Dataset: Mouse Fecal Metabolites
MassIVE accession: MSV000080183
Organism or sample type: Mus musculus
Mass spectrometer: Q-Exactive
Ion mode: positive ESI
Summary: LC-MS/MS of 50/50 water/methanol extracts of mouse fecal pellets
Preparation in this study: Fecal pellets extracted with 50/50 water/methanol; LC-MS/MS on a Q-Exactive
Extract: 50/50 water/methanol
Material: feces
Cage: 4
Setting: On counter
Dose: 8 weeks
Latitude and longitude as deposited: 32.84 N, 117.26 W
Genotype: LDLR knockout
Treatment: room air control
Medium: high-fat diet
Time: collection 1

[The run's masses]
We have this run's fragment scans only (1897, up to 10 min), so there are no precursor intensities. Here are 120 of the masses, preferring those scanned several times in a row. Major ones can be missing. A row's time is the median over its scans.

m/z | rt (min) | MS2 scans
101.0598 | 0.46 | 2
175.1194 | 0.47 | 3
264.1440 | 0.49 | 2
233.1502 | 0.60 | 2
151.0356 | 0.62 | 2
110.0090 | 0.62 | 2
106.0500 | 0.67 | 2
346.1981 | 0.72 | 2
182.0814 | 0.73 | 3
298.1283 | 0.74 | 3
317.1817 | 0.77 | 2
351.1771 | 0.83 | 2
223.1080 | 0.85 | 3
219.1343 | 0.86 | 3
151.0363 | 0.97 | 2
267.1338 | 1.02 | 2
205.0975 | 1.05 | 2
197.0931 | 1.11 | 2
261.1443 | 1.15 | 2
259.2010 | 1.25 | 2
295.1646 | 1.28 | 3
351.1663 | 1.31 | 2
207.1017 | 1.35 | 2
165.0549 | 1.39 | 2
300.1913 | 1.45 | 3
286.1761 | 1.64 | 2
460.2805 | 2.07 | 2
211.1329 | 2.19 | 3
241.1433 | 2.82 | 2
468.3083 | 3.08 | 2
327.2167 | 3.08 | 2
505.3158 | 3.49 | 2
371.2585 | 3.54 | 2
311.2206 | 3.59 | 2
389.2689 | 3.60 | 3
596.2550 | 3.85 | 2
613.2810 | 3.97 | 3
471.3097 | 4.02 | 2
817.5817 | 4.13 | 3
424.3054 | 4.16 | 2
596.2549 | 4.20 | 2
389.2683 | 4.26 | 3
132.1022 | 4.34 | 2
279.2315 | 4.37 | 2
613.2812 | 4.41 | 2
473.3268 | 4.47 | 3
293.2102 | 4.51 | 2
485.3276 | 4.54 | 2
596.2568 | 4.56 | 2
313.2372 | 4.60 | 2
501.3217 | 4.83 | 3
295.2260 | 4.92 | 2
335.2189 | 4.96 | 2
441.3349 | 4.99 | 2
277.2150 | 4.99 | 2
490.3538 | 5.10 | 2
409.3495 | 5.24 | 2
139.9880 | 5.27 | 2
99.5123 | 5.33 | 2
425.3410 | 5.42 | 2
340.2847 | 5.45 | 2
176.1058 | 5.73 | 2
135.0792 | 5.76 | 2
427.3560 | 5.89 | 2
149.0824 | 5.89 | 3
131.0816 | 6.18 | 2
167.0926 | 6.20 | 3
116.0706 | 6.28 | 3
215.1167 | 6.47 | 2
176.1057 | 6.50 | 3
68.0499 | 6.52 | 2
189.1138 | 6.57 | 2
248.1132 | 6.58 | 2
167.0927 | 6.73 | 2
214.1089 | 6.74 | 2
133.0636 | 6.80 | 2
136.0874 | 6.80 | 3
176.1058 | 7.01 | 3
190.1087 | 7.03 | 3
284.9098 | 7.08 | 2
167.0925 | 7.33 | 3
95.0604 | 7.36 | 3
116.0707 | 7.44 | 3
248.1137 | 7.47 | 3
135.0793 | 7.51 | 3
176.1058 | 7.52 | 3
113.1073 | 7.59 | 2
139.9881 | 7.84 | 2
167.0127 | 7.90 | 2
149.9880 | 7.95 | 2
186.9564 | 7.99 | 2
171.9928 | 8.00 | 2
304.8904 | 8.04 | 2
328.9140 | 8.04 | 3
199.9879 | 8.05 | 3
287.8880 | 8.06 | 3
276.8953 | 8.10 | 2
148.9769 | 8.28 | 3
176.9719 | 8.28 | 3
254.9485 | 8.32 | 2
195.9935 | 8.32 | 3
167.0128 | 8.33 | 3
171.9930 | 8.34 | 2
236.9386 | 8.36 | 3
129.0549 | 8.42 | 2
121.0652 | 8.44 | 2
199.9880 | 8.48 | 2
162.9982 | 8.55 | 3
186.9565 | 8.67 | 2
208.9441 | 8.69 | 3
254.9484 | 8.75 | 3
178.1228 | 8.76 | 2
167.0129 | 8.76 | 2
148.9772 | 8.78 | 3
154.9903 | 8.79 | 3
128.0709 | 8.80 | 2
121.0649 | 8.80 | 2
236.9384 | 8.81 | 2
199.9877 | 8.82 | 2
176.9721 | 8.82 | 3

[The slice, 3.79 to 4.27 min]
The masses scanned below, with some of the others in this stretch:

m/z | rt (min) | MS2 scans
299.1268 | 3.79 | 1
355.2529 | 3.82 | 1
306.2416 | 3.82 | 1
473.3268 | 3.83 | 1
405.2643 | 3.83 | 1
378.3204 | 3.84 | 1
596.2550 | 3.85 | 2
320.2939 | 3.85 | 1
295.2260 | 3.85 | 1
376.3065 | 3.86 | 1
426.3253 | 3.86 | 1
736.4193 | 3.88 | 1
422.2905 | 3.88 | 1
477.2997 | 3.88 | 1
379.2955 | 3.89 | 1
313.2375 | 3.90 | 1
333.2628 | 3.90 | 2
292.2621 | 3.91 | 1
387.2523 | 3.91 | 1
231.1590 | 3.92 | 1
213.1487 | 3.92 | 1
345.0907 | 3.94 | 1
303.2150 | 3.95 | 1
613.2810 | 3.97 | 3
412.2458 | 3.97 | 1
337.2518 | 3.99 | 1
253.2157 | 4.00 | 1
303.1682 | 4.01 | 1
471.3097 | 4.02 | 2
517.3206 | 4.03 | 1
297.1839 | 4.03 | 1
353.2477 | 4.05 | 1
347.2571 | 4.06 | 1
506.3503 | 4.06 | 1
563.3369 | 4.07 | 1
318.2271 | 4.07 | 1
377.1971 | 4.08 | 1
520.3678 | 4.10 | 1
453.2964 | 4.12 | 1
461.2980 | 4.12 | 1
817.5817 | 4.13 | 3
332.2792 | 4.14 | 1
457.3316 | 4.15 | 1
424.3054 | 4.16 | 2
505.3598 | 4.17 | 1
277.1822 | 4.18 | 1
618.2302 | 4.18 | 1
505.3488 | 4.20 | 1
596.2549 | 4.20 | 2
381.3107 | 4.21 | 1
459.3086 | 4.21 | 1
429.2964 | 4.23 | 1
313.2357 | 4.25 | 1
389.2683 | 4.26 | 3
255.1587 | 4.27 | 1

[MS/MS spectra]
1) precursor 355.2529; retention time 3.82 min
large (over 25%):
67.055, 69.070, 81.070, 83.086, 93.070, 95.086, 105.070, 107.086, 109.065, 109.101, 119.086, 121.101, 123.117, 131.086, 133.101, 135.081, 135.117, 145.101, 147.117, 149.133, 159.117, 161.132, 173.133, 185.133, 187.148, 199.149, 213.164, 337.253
By mass alone: 161.132 C12H17+, 149.133 C11H17+, 147.117 C11H15+, 145.101 C11H13+, 135.117 C10H15+, 133.101 C10H13+, 131.086 C10H11+, 123.117 C9H15+, 119.086 C9H11+, 109.101 C8H13+, 107.086 C8H11+, 105.070 C8H9+, 95.086 C7H11+, 93.070 C7H9+, 83.086 C6H11+, 81.070 C6H9+, 69.070 C5H9+, 67.055 C5H7+. Candidate ion formulas, none certain: C18H35N4OS+, score 0.13. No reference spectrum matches.

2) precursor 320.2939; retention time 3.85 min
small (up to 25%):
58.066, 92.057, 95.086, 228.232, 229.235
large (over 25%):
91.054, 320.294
C21H38NO+; most likely C21H38NO as [M]+. No structure assigned. Confidence 0.94. Likely class: Benzene and substituted derivatives.
Possible structures for C21H38NO [M]+ (probability): benzyl-(12-hydroxydodecyl)-dimethylazanium, C[N+](C)(CCCCCCCCCCCCO)Cc1ccccc1: 0.49 | benzyl-(11-hydroxydodecyl)-dimethylazanium, CC(O)CCCCCCCCCC[N+](C)(C)Cc1ccccc1: 0.08 | benzyl-(2-hydroxydodecyl)-dimethylazanium, CCCCCCCCCCC(O)C[N+](C)(C)Cc1ccccc1: 0.05 | not listed: 0.38
Annotated peaks: m/z 320.294 C21H38NO+ (precursor) | m/z 228.232 C14H30NO+ loss of C7H8 | m/z 91.054 C7H7+ | m/z 58.066 C3H8N+

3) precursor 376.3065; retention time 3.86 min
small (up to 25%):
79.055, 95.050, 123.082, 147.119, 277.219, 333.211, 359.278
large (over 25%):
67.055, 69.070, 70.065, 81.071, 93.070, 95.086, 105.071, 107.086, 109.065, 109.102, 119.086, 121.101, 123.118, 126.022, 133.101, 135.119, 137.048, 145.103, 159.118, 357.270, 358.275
By mass alone: 159.118 C12H15+, 133.101 C10H13+, 119.086 C9H11+, 109.102 C8H13+, 107.086 C8H11+, 105.071 C8H9+, 95.086 C7H11+, 95.050 C6H7O+, 93.070 C7H9+, 81.071 C6H9+, 79.055 C6H7+, 70.065 C4H8N+, 69.070 C5H9+, 67.055 C5H7+. Possible markers: 70.065 (proline immonium). No formula scored well. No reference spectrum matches.

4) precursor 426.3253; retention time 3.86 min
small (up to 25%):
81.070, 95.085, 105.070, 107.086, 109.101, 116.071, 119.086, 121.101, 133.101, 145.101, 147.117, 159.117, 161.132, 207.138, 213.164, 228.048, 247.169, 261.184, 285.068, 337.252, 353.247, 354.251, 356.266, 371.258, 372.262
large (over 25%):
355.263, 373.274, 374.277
cholic acid, CC(CCC(=O)O)C1CCC2C3C(O)CC4CC(O)CCC4(C)C3CC(O)C12C or a close isomer (C24H40O5, [M+NH4]+). Confidence 0.95. Likely class: Steroids and steroid derivatives.
Possible structures for C24H40O5 [M+NH4]+ (probability): cholic acid, CC(CCC(=O)O)C1CCC2C3C(O)CC4CC(O)CCC4(C)C3CC(O)C12C: 0.43 | Muricholic acid, CC(CCC(=O)O)C1CCC2C3C(O)C(O)C4CC(O)CCC4(C)C3CCC12C: 0.10 | CC(CCC(=O)O)C1C(O)CC2C3C(O)CC4CCCCC4(C)C3CC(O)C21C: 0.07 | CC(CCC(=O)O)C1CC(O)C2C3CCC4CC(O)CCC4(C)C3C(O)CC12C: 0.05 | 1,3,12-Trihydroxycholan-24-oic acid, CC(CCC(=O)O)C1CCC2C3CCC4CC(O)CC(O)C4(C)C3CC(O)C12C: 0.04 | not listed: 0.31
Annotated peaks: m/z 373.274 C24H37O3+ loss of 2 H2O + NH3 | m/z 355.263 C24H35O2+ | m/z 337.252 C24H33O+ | m/z 213.164 C16H21+ | m/z 207.138 C13H19O2+ | m/z 161.132 C12H17+ | m/z 159.117 C12H15+ | m/z 147.117 C11H15+ | m/z 145.101 C11H13+ | m/z 133.101 C10H13+ | m/z 119.086 C9H11+ | m/z 109.101 C8H13+ | m/z 107.086 C8H11+ | m/z 105.070 C8H9+ | m/z 95.085 C7H11+ | m/z 81.070 C6H9+

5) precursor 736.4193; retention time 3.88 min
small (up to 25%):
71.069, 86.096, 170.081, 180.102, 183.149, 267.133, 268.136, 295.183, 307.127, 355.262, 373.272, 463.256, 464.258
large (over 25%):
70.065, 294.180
By mass alone: 86.096 C5H12N+, 70.065 C4H8N+. Possible markers: 70.065 (proline immonium). No formula scored well. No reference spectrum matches.

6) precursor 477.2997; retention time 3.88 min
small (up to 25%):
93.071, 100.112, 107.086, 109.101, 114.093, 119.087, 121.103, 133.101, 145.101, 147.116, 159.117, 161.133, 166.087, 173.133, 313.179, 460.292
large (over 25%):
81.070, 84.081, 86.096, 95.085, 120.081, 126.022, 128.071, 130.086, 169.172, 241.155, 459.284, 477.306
By mass alone: 173.133 C13H17+, 161.133 C12H17+, 159.117 C12H15+, 145.101 C11H13+, 133.101 C10H13+, 120.081 C8H10N+, 109.101 C8H13+, 107.086 C8H11+, 100.112 C6H14N+, 95.085 C7H11+, 93.071 C7H9+, 86.096 C5H12N+, 84.081 C5H10N+, 81.070 C6H9+. Possible markers: 120.081 (phenylalanine immonium), 86.096 (leucine or isoleucine immonium), 84.081 (lysine or pipecolate immonium). No formula scored well. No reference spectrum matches.

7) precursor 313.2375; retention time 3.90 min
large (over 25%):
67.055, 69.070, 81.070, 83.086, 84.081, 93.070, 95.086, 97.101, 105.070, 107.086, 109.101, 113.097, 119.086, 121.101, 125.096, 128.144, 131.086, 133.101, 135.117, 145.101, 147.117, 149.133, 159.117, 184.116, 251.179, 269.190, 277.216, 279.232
Mass differences fit 2 H2O to 277.216. By mass alone: 149.133 C11H17+, 135.117 C10H15+, 128.144 C8H18N+, 113.097 C7H13O+, 109.101 C8H13+, 107.086 C8H11+, 105.070 C8H9+, 97.101 C7H13+, 95.086 C7H11+, 93.070 C7H9+, 84.081 C5H10N+, 83.086 C6H11+, 81.070 C6H9+, 69.070 C5H9+, 67.055 C5H7+. Possible markers: 84.081 (lysine or pipecolate immonium). No formula scored well. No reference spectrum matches.

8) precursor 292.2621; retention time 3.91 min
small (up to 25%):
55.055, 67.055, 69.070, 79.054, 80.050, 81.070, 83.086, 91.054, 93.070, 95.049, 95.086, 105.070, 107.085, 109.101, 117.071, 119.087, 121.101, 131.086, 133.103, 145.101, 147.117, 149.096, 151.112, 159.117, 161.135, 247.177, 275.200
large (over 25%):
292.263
Tentative composition C19H34NO+. Confidence 0.69.
Annotated peaks: m/z 292.263 C19H34NO+ (precursor) | m/z 159.117 C12H15+ | m/z 151.112 C10H15O+ | m/z 149.096 C10H13O+ | m/z 147.117 C11H15+ | m/z 145.101 C11H13+ | m/z 131.086 C10H11+ | m/z 117.071 C9H9+ | m/z 109.101 C8H13+ | m/z 107.085 C8H11+ | m/z 105.070 C8H9+ | m/z 95.086 C7H11+ | m/z 95.049 C6H7O+ | m/z 93.070 C7H9+ | m/z 91.054 C7H7+ | m/z 83.086 C6H11+ | m/z 81.070 C6H9+ | m/z 80.050 C5H6N+ | m/z 79.054 C6H7+ | m/z 69.070 C5H9+ | m/z 67.055 C5H7+ | m/z 55.055 C4H7+

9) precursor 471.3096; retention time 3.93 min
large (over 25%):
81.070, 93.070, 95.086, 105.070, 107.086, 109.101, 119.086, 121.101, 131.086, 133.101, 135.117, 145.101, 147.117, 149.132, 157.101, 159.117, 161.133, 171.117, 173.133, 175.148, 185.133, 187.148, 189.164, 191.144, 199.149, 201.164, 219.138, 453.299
C29H43O5+; most likely C29H42O5 as [M+H]+. No structure assigned. This scan alone may not settle the call. Confidence 0.80.
Annotated peaks: m/z 453.299 C29H41O4+ loss of H2O | m/z 219.138 C14H19O2+ | m/z 201.164 C15H21+ | m/z 199.149 C15H19+ | m/z 191.144 C13H19O+ | m/z 189.164 C14H21+ | m/z 187.148 C14H19+ | m/z 185.133 C14H17+ | m/z 175.148 C13H19+ | m/z 173.133 C13H17+ | m/z 171.117 C13H15+ | m/z 161.133 C12H17+ | m/z 159.117 C12H15+ | m/z 157.101 C12H13+ | m/z 149.132 C11H17+ | m/z 147.117 C11H15+ | m/z 145.101 C11H13+ | m/z 135.117 C10H15+ | m/z 133.101 C10H13+ | m/z 131.086 C10H11+ | m/z 119.086 C9H11+ | m/z 109.101 C8H13+ | m/z 107.086 C8H11+ | m/z 105.070 C8H9+ | m/z 95.086 C7H11+ | m/z 93.070 C7H9+ | m/z 81.070 C6H9+

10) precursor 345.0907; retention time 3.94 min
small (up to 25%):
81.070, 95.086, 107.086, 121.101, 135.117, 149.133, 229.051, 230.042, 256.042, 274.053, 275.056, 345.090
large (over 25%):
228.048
Tentative composition C17H17N2O4S+. This scan alone may not settle the call. Confidence 0.72.
Annotated peaks: m/z 345.090 C17H17N2O4S+ (precursor) | m/z 274.053 C14H12NO3S+ loss of C3H5NO | m/z 228.048 C13H10NOS+ | m/z 81.070 C6H9+

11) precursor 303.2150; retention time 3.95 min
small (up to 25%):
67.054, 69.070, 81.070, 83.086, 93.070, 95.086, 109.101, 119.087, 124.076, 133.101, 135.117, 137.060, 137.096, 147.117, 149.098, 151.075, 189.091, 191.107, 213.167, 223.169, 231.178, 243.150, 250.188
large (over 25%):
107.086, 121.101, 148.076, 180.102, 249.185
Tentative composition C16H31O5+. Confidence 0.55.
Annotated peaks: m/z 249.185 C16H25O2+ loss of 3 H2O | m/z 223.169 C14H23O2+ | m/z 151.075 C9H11O2+ | m/z 147.117 C11H15+ | m/z 137.096 C9H13O+ | m/z 137.060 C8H9O2+ | m/z 135.117 C10H15+ | m/z 133.101 C10H13+ | m/z 109.101 C8H13+ | m/z 107.086 C8H11+ | m/z 95.086 C7H11+ | m/z 93.070 C7H9+ | m/z 83.086 C6H11+ | m/z 81.070 C6H9+ | m/z 69.070 C5H9+ | m/z 67.054 C5H7+

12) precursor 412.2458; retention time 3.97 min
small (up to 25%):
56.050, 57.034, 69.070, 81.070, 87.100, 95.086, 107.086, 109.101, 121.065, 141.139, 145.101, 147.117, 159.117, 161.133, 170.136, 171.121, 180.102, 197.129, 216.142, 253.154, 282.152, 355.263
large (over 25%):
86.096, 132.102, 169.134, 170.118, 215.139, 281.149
By mass alone: 159.117 C12H15+, 141.139 C8H17N2+, 95.086 C7H11+, 86.096 C5H12N+, 81.070 C6H9+, 69.070 C5H9+, 57.034 C3H5O+, 56.050 C3H6N+. Possible markers: 86.096 (leucine or isoleucine immonium). No formula scored well. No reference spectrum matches.

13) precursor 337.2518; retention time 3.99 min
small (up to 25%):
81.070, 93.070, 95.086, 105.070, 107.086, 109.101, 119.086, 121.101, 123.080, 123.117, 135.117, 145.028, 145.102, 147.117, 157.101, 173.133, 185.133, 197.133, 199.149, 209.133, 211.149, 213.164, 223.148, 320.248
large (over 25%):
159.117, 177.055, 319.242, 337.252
Tentative composition C24H33O+. This scan alone may not settle the call. Confidence 0.78.
Annotated peaks: m/z 337.252 C24H33O+ (precursor) | m/z 319.242 C24H31+ loss of H2O | m/z 223.148 C17H19+ | m/z 213.164 C16H21+ | m/z 211.149 C16H19+ | m/z 209.133 C16H17+ | m/z 199.149 C15H19+ | m/z 197.133 C15H17+ | m/z 185.133 C14H17+ | m/z 173.133 C13H17+ | m/z 159.117 C12H15+ | m/z 157.101 C12H13+ | m/z 147.117 C11H15+ | m/z 145.102 C11H13+ | m/z 135.117 C10H15+ | m/z 123.117 C9H15+ | m/z 123.080 C8H11O+ | m/z 119.086 C9H11+ | m/z 109.101 C8H13+ | m/z 107.086 C8H11+ | m/z 105.070 C8H9+ | m/z 95.086 C7H11+ | m/z 93.070 C7H9+ | m/z 81.070 C6H9+

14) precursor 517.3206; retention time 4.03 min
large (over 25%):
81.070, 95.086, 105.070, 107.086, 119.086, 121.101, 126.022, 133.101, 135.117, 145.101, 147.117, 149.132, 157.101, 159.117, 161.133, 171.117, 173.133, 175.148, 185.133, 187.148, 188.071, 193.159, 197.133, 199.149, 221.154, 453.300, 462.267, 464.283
C30H45O7+; most likely C30H44O7 as [M+H]+. No structure assigned. Confidence 0.84. Likely class: Prenol lipids.
Annotated peaks: m/z 453.300 C29H41O4+ loss of CH2O2 + H2O | m/z 221.154 C14H21O2+ | m/z 199.149 C15H19+ | m/z 197.133 C15H17+ | m/z 193.159 C13H21O+ | m/z 187.148 C14H19+ | m/z 185.133 C14H17+ | m/z 175.148 C13H19+ | m/z 173.133 C13H17+ | m/z 171.117 C13H15+ | m/z 161.133 C12H17+ | m/z 159.117 C12H15+ | m/z 157.101 C12H13+ | m/z 149.132 C11H17+ | m/z 147.117 C11H15+ | m/z 145.101 C11H13+ | m/z 135.117 C10H15+ | m/z 133.101 C10H13+ | m/z 119.086 C9H11+ | m/z 107.086 C8H11+ | m/z 105.070 C8H9+ | m/z 95.086 C7H11+ | m/z 81.070 C6H9+

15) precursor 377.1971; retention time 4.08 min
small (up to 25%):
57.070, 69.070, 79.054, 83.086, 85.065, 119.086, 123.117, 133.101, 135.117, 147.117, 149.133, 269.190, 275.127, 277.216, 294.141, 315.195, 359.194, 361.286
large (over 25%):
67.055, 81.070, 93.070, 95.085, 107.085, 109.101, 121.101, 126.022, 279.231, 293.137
C21H29O6+; most likely C21H28O6 as [M+H]+. No structure assigned. Confidence 0.83.
Annotated peaks: m/z 315.195 C20H27O3+ loss of CH2O3 | m/z 293.137 C16H21O5+ loss of C5H8O | m/z 277.216 C18H29O2+ loss of C3O4 | m/z 275.127 C16H19O4+ | m/z 269.190 C19H25O+ | m/z 149.133 C11H17+ | m/z 147.117 C11H15+ | m/z 135.117 C10H15+ | m/z 133.101 C10H13+ | m/z 123.117 C9H15+ | m/z 119.086 C9H11+ | m/z 109.101 C8H13+ | m/z 107.085 C8H11+ | m/z 95.085 C7H11+ | m/z 93.070 C7H9+ | m/z 85.065 C5H9O+ | m/z 83.086 C6H11+ | m/z 81.070 C6H9+ | m/z 79.054 C6H7+ | m/z 69.070 C5H9+ | m/z 67.055 C5H7+ | m/z 57.070 C4H9+

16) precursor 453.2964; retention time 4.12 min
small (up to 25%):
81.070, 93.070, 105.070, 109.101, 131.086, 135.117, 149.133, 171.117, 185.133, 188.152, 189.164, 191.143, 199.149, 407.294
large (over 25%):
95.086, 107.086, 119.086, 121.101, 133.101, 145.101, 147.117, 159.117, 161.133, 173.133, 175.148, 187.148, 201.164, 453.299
Tentative composition C29H41O4+. Another ion of the same compound would help confirm this. Confidence 0.88.
Annotated peaks: m/z 453.299 C29H41O4+ (precursor) | m/z 407.294 C28H39O2+ loss of CH2O2 | m/z 201.164 C15H21+ | m/z 199.149 C15H19+ | m/z 191.143 C13H19O+ | m/z 189.164 C14H21+ | m/z 187.148 C14H19+ | m/z 185.133 C14H17+ | m/z 175.148 C13H19+ | m/z 173.133 C13H17+ | m/z 171.117 C13H15+ | m/z 161.133 C12H17+ | m/z 159.117 C12H15+ | m/z 149.133 C11H17+ | m/z 147.117 C11H15+ | m/z 145.101 C11H13+ | m/z 135.117 C10H15+ | m/z 133.101 C10H13+ | m/z 131.086 C10H11+ | m/z 119.086 C9H11+ | m/z 109.101 C8H13+ | m/z 107.086 C8H11+ | m/z 105.070 C8H9+ | m/z 95.086 C7H11+ | m/z 93.070 C7H9+ | m/z 81.070 C6H9+

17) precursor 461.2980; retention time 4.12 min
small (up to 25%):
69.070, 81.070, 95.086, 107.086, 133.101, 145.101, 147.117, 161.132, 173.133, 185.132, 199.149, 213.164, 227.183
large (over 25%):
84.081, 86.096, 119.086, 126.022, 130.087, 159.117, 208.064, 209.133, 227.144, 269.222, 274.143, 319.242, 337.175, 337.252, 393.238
C26H41N2O5+; most likely C26H40N2O5 as [M+H]+. No structure assigned. This scan alone may not settle the call. Confidence 0.80.
Annotated peaks: m/z 393.238 C21H33N2O5+ loss of C5H8 | m/z 337.252 C24H33O+ | m/z 337.175 C17H25N2O5+ | m/z 319.242 C24H31+ | m/z 274.143 C16H20NO3+ | m/z 269.222 C15H29N2O2+ | m/z 227.144 C16H19O+ | m/z 213.164 C16H21+ | m/z 209.133 C16H17+ | m/z 199.149 C15H19+ | m/z 185.132 C14H17+ | m/z 173.133 C13H17+ | m/z 161.132 C12H17+ | m/z 159.117 C12H15+ | m/z 147.117 C11H15+ | m/z 145.101 C11H13+ | m/z 133.101 C10H13+ | m/z 130.087 C6H12NO2+ | m/z 119.086 C9H11+ | m/z 107.086 C8H11+ | m/z 95.086 C7H11+ | m/z 86.096 C5H12N+ | m/z 84.081 C5H10N+ | m/z 81.070 C6H9+ | m/z 69.070 C5H9+

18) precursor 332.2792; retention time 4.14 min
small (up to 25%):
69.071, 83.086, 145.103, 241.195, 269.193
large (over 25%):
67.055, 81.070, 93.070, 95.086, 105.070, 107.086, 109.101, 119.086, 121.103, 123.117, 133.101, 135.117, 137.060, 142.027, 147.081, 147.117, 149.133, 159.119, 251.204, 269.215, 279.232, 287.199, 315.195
Tentative composition C18H38NO4+. Confidence 0.56.
Annotated peaks: m/z 279.232 C18H31O2+ loss of 2 H2O + NH3 | m/z 149.133 C11H17+ | m/z 147.117 C11H15+ | m/z 147.081 C10H11O+ | m/z 137.060 C8H9O2+ | m/z 135.117 C10H15+ | m/z 133.101 C10H13+ | m/z 123.117 C9H15+ | m/z 119.086 C9H11+ | m/z 109.101 C8H13+ | m/z 107.086 C8H11+ | m/z 105.070 C8H9+ | m/z 95.086 C7H11+ | m/z 93.070 C7H9+ | m/z 83.086 C6H11+ | m/z 81.070 C6H9+ | m/z 69.071 C5H9+ | m/z 67.055 C5H7+

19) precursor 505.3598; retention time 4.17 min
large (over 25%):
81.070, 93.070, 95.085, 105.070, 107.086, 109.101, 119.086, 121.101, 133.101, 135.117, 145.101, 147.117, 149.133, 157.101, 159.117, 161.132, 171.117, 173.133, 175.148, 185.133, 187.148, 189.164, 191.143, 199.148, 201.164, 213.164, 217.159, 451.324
By mass alone: 173.133 C13H17+, 171.117 C13H15+, 161.132 C12H17+, 159.117 C12H15+, 157.101 C12H13+, 149.133 C11H17+, 147.117 C11H15+, 145.101 C11H13+, 135.117 C10H15+, 133.101 C10H13+, 119.086 C9H11+, 109.101 C8H13+, 107.086 C8H11+, 105.070 C8H9+, 95.085 C7H11+, 93.070 C7H9+, 81.070 C6H9+. No formula scored well. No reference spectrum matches.

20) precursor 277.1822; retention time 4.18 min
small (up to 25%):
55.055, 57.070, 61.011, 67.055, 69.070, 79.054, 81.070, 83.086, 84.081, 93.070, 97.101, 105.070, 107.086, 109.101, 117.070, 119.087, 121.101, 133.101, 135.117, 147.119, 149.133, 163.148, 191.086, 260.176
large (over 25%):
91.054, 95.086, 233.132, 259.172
C17H25O3+; most likely C17H24O3 as [M+H]+. No structure assigned. This scan alone may not settle the call. Confidence 0.80.
Possible structures for C17H24O3 [M+H]+ (probability): 13-Keto-8(14)-Podocarpen-18-oic acid, CC1(C(=O)O)CCCC2(C)C3CCC(=O)C=C3CCC12: 0.48 | not listed: 0.52
Annotated peaks: m/z 163.148 C12H19+ | m/z 149.133 C11H17+ | m/z 135.117 C10H15+ | m/z 133.101 C10H13+ | m/z 117.070 C9H9+ | m/z 109.101 C8H13+ | m/z 107.086 C8H11+ | m/z 105.070 C8H9+ | m/z 97.101 C7H13+ | m/z 95.086 C7H11+ | m/z 93.070 C7H9+ | m/z 91.054 C7H7+ | m/z 83.086 C6H11+ | m/z 81.070 C6H9+ | m/z 79.054 C6H7+ | m/z 69.070 C5H9+ | m/z 67.055 C5H7+ | m/z 57.070 C4H9+ | m/z 55.055 C4H7+

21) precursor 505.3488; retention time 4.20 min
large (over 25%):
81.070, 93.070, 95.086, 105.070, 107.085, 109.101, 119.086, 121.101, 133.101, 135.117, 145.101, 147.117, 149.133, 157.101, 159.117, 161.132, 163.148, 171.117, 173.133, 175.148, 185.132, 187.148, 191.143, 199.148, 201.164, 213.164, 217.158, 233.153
C30H49O6+; most likely C30H48O6 as [M+H]+. No structure assigned. This scan alone may not settle the call. Confidence 0.73.
Annotated peaks: m/z 233.153 C15H21O2+ | m/z 217.158 C15H21O+ | m/z 213.164 C16H21+ | m/z 201.164 C15H21+ | m/z 199.148 C15H19+ | m/z 191.143 C13H19O+ | m/z 187.148 C14H19+ | m/z 185.132 C14H17+ | m/z 175.148 C13H19+ | m/z 173.133 C13H17+ | m/z 171.117 C13H15+ | m/z 163.148 C12H19+ | m/z 161.132 C12H17+ | m/z 159.117 C12H15+ | m/z 157.101 C12H13+ | m/z 149.133 C11H17+ | m/z 147.117 C11H15+ | m/z 145.101 C11H13+ | m/z 135.117 C10H15+ | m/z 133.101 C10H13+ | m/z 119.086 C9H11+ | m/z 109.101 C8H13+ | m/z 107.085 C8H11+ | m/z 105.070 C8H9+ | m/z 95.086 C7H11+ | m/z 93.070 C7H9+ | m/z 81.070 C6H9+

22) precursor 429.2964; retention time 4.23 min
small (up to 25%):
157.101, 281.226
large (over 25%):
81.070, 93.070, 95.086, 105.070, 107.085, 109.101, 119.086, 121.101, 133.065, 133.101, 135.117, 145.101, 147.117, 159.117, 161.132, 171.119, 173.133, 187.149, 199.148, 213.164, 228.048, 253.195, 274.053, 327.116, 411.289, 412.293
Mass differences fit H2O to 411.289. By mass alone: 173.133 C13H17+, 161.132 C12H17+, 159.117 C12H15+, 157.101 C12H13+, 147.117 C11H15+, 145.101 C11H13+, 135.117 C10H15+, 133.101 C10H13+, 119.086 C9H11+, 109.101 C8H13+, 107.085 C8H11+, 105.070 C8H9+, 95.086 C7H11+, 93.070 C7H9+, 81.070 C6H9+. No formula scored well. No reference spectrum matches.

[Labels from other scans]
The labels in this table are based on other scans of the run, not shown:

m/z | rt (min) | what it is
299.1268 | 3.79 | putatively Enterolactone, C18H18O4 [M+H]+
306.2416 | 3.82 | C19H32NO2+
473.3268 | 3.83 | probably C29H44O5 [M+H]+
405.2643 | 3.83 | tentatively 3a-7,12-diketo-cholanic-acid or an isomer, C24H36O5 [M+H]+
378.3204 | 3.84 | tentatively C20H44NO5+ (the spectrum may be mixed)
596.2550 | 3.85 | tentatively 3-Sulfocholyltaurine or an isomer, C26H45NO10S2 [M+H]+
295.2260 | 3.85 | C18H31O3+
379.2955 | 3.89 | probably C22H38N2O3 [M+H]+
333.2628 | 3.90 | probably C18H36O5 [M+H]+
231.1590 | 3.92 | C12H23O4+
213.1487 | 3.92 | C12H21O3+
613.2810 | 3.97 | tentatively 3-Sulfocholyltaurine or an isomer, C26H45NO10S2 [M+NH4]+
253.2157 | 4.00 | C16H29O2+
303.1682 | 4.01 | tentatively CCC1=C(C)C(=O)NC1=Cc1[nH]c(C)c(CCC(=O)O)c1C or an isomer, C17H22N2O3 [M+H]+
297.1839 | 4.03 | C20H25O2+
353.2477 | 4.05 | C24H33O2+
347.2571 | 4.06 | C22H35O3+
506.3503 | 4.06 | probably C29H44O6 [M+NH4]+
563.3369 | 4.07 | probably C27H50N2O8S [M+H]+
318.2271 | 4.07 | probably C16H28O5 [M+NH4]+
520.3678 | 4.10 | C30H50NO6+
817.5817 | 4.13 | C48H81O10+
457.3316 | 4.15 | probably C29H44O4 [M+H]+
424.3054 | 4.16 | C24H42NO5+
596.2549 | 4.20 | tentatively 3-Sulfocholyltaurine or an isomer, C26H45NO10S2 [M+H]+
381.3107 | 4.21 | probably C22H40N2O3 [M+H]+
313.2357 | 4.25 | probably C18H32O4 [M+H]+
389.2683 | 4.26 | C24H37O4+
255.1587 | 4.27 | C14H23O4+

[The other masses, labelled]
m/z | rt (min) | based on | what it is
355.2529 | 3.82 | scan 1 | unknown
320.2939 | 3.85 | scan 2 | probably C21H38NO [M]+
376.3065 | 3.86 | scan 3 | unknown
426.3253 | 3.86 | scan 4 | cholic acid or an isomer, C24H40O5 [M+NH4]+
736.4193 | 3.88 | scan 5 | unknown
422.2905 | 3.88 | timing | probably [M+NH4]+ of the molecule that gives 405.2643 (tentatively 3a-7,12-diketo-cholanic-acid or an isomer)
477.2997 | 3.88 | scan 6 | unknown
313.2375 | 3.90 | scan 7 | unknown
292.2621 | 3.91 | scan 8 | tentatively C19H34NO+
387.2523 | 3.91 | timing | probably [M+H-H2O]+ of the molecule that gives 405.2643 (tentatively 3a-7,12-diketo-cholanic-acid or an isomer)
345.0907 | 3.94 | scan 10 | tentatively C17H17N2O4S+
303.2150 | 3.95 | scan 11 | tentatively C16H31O5+
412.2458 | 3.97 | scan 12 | unknown
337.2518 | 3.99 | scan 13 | tentatively C24H33O+
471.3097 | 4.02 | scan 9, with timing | probably [M+H-H2O]+ of the molecule that gives 506.3503 (C29H44O6)
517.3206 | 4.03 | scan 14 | probably C30H44O7 [M+H]+
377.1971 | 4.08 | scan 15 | probably C21H28O6 [M+H]+
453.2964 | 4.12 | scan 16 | tentatively C29H41O4+
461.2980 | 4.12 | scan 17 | probably C26H40N2O5 [M+H]+
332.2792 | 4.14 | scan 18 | tentatively C18H38NO4+
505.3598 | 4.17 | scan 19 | unknown
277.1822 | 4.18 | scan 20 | probably C17H24O3 [M+H]+
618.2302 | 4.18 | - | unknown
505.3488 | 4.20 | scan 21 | probably C30H48O6 [M+H]+
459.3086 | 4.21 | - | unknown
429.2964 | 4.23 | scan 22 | unknown

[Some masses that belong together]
- At 3.83 min, 3 masses probably come from one molecule, tentatively 3a-7,12-diketo-cholanic-acid or an isomer (C24H36O5): 405.2643 [M+H]+, 422.2905 [M+NH4]+ and 387.2523 [M+H-H2O]+.
- At 4.06 min, 2 masses probably come from one molecule, C29H44O6: 506.3503 [M+NH4]+ and 471.3097 [M+H-H2O]+.